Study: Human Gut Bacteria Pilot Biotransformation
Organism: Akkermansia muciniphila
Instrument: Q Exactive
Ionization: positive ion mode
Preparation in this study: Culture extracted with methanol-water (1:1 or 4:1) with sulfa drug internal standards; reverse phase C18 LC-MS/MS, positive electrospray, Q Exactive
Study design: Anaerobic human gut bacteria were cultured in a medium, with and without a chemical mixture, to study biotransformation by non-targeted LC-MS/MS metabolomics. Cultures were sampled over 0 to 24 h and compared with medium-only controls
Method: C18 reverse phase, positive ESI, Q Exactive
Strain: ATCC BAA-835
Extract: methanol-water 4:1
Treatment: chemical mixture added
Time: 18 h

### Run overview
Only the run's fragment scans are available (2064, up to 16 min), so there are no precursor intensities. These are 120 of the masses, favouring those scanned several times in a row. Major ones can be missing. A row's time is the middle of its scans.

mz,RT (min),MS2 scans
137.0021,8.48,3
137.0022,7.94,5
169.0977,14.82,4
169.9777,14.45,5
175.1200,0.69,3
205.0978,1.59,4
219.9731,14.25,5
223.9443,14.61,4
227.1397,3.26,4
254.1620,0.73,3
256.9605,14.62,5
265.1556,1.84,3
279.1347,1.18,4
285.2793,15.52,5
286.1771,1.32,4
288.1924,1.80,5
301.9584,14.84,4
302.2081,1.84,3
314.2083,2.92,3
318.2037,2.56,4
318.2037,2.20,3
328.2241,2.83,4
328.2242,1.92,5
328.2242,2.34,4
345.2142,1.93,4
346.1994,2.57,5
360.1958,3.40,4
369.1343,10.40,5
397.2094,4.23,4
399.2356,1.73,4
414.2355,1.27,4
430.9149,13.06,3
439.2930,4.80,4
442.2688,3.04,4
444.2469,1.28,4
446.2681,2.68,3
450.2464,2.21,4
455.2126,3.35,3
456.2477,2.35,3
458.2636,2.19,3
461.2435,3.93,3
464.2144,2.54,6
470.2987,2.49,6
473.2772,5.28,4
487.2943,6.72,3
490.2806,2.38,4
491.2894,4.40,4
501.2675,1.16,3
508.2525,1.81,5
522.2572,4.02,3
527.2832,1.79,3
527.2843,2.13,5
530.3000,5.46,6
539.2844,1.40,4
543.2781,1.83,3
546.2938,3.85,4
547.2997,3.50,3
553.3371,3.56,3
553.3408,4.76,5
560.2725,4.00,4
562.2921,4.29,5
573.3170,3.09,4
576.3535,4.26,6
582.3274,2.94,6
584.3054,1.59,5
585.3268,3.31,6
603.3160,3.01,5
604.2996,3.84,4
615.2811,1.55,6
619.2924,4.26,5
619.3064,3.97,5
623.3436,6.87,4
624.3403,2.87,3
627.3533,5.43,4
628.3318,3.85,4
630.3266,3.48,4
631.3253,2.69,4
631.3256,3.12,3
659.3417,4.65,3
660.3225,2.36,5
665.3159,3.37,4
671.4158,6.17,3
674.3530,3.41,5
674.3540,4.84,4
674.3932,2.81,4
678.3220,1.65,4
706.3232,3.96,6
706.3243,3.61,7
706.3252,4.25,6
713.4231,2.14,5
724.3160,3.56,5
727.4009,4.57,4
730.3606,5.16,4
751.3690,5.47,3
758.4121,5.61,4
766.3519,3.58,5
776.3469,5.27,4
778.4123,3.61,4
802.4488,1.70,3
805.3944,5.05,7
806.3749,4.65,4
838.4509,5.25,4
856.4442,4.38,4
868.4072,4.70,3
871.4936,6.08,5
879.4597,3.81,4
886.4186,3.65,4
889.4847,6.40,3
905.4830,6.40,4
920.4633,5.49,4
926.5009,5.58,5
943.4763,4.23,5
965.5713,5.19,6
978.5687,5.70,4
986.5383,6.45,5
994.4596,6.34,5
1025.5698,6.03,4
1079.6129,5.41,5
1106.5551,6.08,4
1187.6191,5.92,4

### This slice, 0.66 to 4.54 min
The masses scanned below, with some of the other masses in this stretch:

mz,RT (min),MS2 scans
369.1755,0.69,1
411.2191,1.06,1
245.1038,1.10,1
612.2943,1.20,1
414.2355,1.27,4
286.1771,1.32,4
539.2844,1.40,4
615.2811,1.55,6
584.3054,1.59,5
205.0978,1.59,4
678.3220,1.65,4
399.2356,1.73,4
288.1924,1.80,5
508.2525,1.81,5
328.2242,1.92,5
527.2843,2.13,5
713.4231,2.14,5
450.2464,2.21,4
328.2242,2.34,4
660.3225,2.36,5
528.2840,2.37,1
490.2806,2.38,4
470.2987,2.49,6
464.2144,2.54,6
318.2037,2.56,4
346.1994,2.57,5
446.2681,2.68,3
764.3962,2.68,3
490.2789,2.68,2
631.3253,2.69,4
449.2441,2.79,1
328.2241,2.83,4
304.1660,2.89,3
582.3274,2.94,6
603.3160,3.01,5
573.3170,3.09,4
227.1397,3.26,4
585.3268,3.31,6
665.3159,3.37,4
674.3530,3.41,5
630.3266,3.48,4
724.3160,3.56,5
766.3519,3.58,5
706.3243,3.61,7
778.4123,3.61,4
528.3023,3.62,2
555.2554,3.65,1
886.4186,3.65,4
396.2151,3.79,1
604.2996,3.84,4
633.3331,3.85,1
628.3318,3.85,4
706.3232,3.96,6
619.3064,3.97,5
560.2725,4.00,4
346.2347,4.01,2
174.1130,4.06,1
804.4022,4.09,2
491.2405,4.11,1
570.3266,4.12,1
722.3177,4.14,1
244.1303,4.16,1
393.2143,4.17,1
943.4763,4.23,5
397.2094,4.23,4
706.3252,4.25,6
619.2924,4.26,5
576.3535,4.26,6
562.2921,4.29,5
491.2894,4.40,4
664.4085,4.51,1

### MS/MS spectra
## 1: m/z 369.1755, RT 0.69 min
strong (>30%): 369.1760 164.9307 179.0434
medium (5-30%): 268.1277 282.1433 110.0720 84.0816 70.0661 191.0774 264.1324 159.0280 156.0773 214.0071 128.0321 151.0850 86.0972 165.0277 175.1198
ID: Ion C14H26N4NaO6+, likely [M+Na]+ of C14H26N4O6; structure open. (p = 0.77)

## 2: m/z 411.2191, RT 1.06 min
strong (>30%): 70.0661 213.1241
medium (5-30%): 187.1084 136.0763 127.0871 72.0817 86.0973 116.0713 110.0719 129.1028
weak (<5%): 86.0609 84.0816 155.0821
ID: Low-mass fragments fit 136.0763 C8H10NO+, 127.0871 C6H11N2O+, 116.0713 C5H10NO2+, 110.0719 C5H8N3+, 86.0973 C5H12N+.

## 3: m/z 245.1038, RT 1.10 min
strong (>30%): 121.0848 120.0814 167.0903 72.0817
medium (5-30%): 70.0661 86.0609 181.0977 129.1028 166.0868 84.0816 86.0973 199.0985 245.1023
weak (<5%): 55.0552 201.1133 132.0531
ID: Losses from the precursor: CH2O2 to 199.0985. Low-mass fragments fit 129.1028 C6H13N2O+, 120.0814 C8H10N+, 86.0973 C5H12N+, 86.0609 C4H8NO+, 84.0816 C5H10N+.

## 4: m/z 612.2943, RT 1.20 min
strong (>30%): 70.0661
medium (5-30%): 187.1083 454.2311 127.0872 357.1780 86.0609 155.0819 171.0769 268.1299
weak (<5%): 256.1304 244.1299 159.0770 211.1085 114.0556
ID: Low-mass fragments fit 171.0769 C7H11N2O3+, 155.0819 C7H11N2O2+, 127.0872 C6H11N2O+, 86.0609 C4H8NO+.

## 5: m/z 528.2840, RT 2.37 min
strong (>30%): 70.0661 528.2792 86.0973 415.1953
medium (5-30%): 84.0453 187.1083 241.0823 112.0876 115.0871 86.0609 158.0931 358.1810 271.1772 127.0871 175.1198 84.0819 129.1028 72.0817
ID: Low-mass fragments fit 115.0871 C5H11N2O+, 112.0876 C5H10N3+, 86.0973 C5H12N+, 86.0609 C4H8NO+, 84.0453 C4H6NO+.

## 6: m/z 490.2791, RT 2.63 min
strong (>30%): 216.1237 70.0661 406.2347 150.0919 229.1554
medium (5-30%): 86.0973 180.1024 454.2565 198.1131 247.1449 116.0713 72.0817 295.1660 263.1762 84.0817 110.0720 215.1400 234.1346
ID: Low-mass fragments fit 150.0919 C9H12NO+, 116.0713 C5H10NO2+, 110.0720 C5H8N3+, 86.0973 C5H12N+, 84.0817 C5H10N+.

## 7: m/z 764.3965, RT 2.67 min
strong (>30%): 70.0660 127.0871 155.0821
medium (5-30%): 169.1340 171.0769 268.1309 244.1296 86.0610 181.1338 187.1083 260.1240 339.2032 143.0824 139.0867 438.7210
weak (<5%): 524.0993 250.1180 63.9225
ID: Tentative composition C34H54N9O11+. (p = 0.58)

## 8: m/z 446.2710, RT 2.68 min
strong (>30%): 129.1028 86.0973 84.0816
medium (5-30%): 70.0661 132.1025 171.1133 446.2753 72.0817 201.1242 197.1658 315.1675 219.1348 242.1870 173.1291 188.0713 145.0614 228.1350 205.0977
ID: Low-mass fragments fit 171.1133 C8H15N2O2+, 132.1025 C6H14NO2+, 129.1028 C6H13N2O+, 86.0973 C5H12N+, 84.0816 C5H10N+.

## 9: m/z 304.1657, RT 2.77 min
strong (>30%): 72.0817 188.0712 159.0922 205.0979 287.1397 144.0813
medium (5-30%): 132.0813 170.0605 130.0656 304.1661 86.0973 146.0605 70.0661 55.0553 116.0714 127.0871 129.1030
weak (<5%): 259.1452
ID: Likely Val-trp, CC(C)C(N)C(=O)NC(Cc1c[nH]c2ccccc12)C(=O)O or a close isomer (C16H21N3O3, [M+H]+). (p = 0.75) Class: Carboxylic acids and derivatives.

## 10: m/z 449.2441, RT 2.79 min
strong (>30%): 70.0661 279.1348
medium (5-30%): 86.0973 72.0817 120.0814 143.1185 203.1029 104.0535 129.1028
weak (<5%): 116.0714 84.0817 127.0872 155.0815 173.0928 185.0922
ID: Low-mass fragments fit 143.1185 C7H15N2O+, 129.1028 C6H13N2O+, 120.0814 C8H10N+, 86.0973 C5H12N+.

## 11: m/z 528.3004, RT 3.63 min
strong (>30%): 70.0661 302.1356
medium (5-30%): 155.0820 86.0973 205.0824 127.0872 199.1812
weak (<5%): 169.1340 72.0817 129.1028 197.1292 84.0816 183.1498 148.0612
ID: Low-mass fragments fit 155.0820 C7H11N2O2+, 127.0872 C6H11N2O+, 86.0973 C5H12N+.

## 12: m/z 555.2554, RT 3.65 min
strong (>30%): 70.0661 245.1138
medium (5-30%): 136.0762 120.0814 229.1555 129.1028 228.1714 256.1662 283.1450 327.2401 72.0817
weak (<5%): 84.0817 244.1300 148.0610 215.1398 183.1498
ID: Low-mass fragments fit 136.0762 C8H10NO+, 129.1028 C6H13N2O+, 120.0814 C8H10N+.

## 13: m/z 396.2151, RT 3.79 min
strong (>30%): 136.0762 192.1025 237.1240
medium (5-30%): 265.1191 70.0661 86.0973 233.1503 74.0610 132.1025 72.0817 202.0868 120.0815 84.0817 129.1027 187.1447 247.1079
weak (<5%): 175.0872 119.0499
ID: Tentatively Tyr-Leu-Thr, CC(C)CC(NC(=O)C(N)Cc1ccc(O)cc1)C(=O)NC(C(=O)O)C(C)O or a related isomer (C19H29N3O6, [M+H]+). (p = 0.51)

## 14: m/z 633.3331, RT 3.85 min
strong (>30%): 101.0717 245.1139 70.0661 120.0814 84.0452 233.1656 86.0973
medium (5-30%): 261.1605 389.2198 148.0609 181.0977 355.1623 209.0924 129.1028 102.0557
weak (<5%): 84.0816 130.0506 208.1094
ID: Low-mass fragments fit 148.0609 C5H10NO4+, 120.0814 C8H10N+, 101.0717 C4H9N2O+, 86.0973 C5H12N+, 84.0452 C4H6NO+.

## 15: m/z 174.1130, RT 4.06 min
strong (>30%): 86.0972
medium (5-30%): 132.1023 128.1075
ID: Tentatively N-acetyl-l-leucine, CC(=O)NC(CC(C)C)C(=O)O or a related isomer (C8H15NO3, [M+H]+). (p = 0.63) Class: Carboxylic acids and derivatives.

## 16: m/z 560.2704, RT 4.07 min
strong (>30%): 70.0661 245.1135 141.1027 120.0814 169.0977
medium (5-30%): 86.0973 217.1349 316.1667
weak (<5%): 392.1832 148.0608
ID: Likely CC(N)C(=O)N1CCCC1C(=O)NC(Cc1ccccc1)C(=O)N1CCCC1C(=O)NC(CCC(=O)O)C(=O)O or a close isomer (C27H37N5O8, [M+H]+). (p = 0.77) Class: Polypeptides.

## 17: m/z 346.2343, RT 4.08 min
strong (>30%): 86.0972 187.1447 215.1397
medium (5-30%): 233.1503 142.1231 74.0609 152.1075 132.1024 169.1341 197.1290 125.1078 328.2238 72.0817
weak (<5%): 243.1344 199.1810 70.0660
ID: Ion C16H32N3O5+, likely [M+H]+ of C16H31N3O5; structure open. (p = 0.97). Class: Polypeptides.
Possible structures for C16H31N3O5 [M+H]+ (probability):
- Thr-Ile-Ile, CCC(C)C(NC(=O)C(NC(=O)C(N)C(C)O)C(C)CC)C(=O)O (13%)
- Thr-Ile-Leu, CCC(C)C(NC(=O)C(N)C(C)O)C(=O)NC(CC(C)C)C(=O)O (7%)
- Thr-Leu-Ile, CCC(C)C(NC(=O)C(CC(C)C)NC(=O)C(N)C(C)O)C(=O)O (5%)
- not listed (75%)

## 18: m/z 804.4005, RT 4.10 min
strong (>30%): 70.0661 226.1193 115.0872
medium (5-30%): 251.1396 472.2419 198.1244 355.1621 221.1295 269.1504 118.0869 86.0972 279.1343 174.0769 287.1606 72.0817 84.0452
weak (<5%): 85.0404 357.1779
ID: Low-mass fragments fit 174.0769 C7H12NO4+, 118.0869 C5H12NO2+, 115.0872 C5H11N2O+, 86.0972 C5H12N+, 84.0452 C4H6NO+.

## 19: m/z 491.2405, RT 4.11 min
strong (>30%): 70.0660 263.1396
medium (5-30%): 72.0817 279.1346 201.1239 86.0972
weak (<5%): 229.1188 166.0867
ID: Low-mass fragments fit 86.0972 C5H12N+, 72.0817 C4H10N+.

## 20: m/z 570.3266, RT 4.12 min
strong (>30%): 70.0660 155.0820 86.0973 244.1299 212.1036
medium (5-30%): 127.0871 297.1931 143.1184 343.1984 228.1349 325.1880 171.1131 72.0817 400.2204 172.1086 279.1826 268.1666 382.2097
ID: Tentative composition C25H44N7O8+. (p = 0.53)

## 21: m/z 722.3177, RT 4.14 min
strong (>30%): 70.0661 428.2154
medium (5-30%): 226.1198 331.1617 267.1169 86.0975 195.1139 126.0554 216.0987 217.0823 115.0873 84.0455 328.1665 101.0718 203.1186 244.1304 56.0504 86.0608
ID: Ion C32H48N7O10S+, likely [M+H]+ of C32H47N7O10S; structure open. This scan alone may not settle the call. (p = 0.75).
Possible structures for C32H47N7O10S [M+H]+ (probability):
- CS(=O)CCC(N)C(=O)NC(Cc1ccccc1)C(=O)N1CCCC1C(=O)N1CCCC1C(=O)NC(CCC(N)=O)C(=O)NC(CO)C(=O)O (in silico) (14%)
- not listed (86%)

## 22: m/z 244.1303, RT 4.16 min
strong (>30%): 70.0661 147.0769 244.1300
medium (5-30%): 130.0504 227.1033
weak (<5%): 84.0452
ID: Likely Pro-Gln, NC(=O)CCC(NC(=O)C1CCCN1)C(=O)O or a close isomer (C10H17N3O4, [M+H]+). (p = 0.84) Class: Carboxylic acids and derivatives.

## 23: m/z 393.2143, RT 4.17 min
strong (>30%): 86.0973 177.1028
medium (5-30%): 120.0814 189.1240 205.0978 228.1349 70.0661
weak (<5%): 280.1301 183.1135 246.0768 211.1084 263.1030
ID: Tentatively Leu-Asn-Phe, CC(C)CC(N)C(=O)NC(CC(N)=O)C(=O)NC(Cc1ccccc1)C(=O)O or a related isomer (C19H28N4O5, [M+H]+). (p = 0.52). Class: Polypeptides.
Possible structures for C19H28N4O5 [M+H]+ (probability):
- Leu-Asn-Phe, CC(C)CC(N)C(=O)NC(CC(N)=O)C(=O)NC(Cc1ccccc1)C(=O)O (30%)
- Ile-Asn-Phe, CCC(C)C(N)C(=O)NC(CC(N)=O)C(=O)NC(Cc1ccccc1)C(=O)O (10%)
- not listed (60%)

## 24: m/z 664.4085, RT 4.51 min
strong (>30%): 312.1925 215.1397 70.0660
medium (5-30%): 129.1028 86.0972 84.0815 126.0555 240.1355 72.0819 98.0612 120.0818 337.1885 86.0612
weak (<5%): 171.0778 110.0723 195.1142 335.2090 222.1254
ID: Low-mass fragments fit 129.1028 C6H13N2O+, 126.0555 C6H8NO2+, 120.0818 C8H10N+, 86.0972 C5H12N+, 84.0815 C5H10N+.

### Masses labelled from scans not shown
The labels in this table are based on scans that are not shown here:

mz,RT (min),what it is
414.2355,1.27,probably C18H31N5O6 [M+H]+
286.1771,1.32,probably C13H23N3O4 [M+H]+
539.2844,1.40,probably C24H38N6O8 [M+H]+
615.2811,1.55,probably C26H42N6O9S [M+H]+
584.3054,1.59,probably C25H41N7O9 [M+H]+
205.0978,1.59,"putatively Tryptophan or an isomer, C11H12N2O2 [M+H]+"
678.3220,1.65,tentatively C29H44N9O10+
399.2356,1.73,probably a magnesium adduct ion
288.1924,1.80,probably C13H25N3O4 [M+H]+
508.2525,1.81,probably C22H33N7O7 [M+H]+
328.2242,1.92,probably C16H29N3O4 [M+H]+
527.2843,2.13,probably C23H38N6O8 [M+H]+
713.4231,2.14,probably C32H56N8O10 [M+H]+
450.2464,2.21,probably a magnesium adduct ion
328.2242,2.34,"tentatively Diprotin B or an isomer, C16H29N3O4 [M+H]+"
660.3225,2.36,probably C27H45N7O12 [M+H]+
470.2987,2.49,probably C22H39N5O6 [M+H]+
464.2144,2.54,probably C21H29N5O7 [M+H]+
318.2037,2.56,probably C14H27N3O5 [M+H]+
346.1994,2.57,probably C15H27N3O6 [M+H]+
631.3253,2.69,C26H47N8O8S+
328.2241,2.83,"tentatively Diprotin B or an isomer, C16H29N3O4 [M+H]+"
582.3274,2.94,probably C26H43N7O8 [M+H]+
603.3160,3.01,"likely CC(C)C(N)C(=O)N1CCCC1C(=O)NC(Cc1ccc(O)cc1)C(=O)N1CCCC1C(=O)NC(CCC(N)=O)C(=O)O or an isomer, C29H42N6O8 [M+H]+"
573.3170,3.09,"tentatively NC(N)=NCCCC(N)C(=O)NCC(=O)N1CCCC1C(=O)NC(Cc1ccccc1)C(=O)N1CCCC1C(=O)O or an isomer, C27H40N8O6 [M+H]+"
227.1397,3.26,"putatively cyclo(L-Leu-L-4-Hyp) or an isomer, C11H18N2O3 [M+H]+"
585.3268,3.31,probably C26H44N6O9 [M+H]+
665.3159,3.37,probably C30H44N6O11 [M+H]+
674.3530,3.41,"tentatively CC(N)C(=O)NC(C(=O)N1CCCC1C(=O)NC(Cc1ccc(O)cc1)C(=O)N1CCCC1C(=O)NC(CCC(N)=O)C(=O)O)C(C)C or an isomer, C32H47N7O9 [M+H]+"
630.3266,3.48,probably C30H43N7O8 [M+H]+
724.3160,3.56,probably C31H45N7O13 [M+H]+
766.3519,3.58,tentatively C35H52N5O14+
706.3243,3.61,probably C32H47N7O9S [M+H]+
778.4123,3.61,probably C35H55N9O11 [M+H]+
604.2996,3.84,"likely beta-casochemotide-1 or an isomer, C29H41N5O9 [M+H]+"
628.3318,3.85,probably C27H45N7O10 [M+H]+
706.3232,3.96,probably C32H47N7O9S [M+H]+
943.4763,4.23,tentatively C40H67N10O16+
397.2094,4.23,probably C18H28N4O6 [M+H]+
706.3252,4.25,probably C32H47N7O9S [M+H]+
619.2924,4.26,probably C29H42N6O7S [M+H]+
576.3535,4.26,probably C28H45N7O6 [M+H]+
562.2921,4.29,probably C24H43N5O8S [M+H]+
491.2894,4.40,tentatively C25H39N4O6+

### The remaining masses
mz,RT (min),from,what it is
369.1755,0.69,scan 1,probably C14H26N4O6 [M+Na]+
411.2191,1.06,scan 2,unknown
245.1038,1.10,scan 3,unknown
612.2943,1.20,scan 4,unknown
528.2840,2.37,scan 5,unknown
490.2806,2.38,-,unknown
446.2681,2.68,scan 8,unknown
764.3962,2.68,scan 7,tentatively C34H54N9O11+
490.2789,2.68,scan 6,unknown
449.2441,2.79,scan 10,unknown
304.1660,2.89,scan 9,"likely Val-trp or an isomer, C16H21N3O3 [M+H]+"
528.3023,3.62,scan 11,unknown
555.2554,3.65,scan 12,unknown
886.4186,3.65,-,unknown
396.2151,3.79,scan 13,"tentatively Tyr-Leu-Thr or an isomer, C19H29N3O6 [M+H]+"
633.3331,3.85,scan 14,unknown
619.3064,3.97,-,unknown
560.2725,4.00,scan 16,"likely CC(N)C(=O)N1CCCC1C(=O)NC(Cc1ccccc1)C(=O)N1CCCC1C(=O)NC(CCC(=O)O)C(=O)O or an isomer, C27H37N5O8 [M+H]+"
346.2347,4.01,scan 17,probably C16H31N3O5 [M+H]+
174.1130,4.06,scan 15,"tentatively N-acetyl-l-leucine or an isomer, C8H15NO3 [M+H]+"
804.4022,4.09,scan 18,unknown
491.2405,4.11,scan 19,unknown
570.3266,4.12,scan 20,tentatively C25H44N7O8+
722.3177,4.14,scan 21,probably C32H47N7O10S [M+H]+
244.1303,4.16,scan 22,"likely Pro-Gln or an isomer, C10H17N3O4 [M+H]+"
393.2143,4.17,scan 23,"tentatively Leu-Asn-Phe or an isomer, C19H28N4O5 [M+H]+"
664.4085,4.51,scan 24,unknown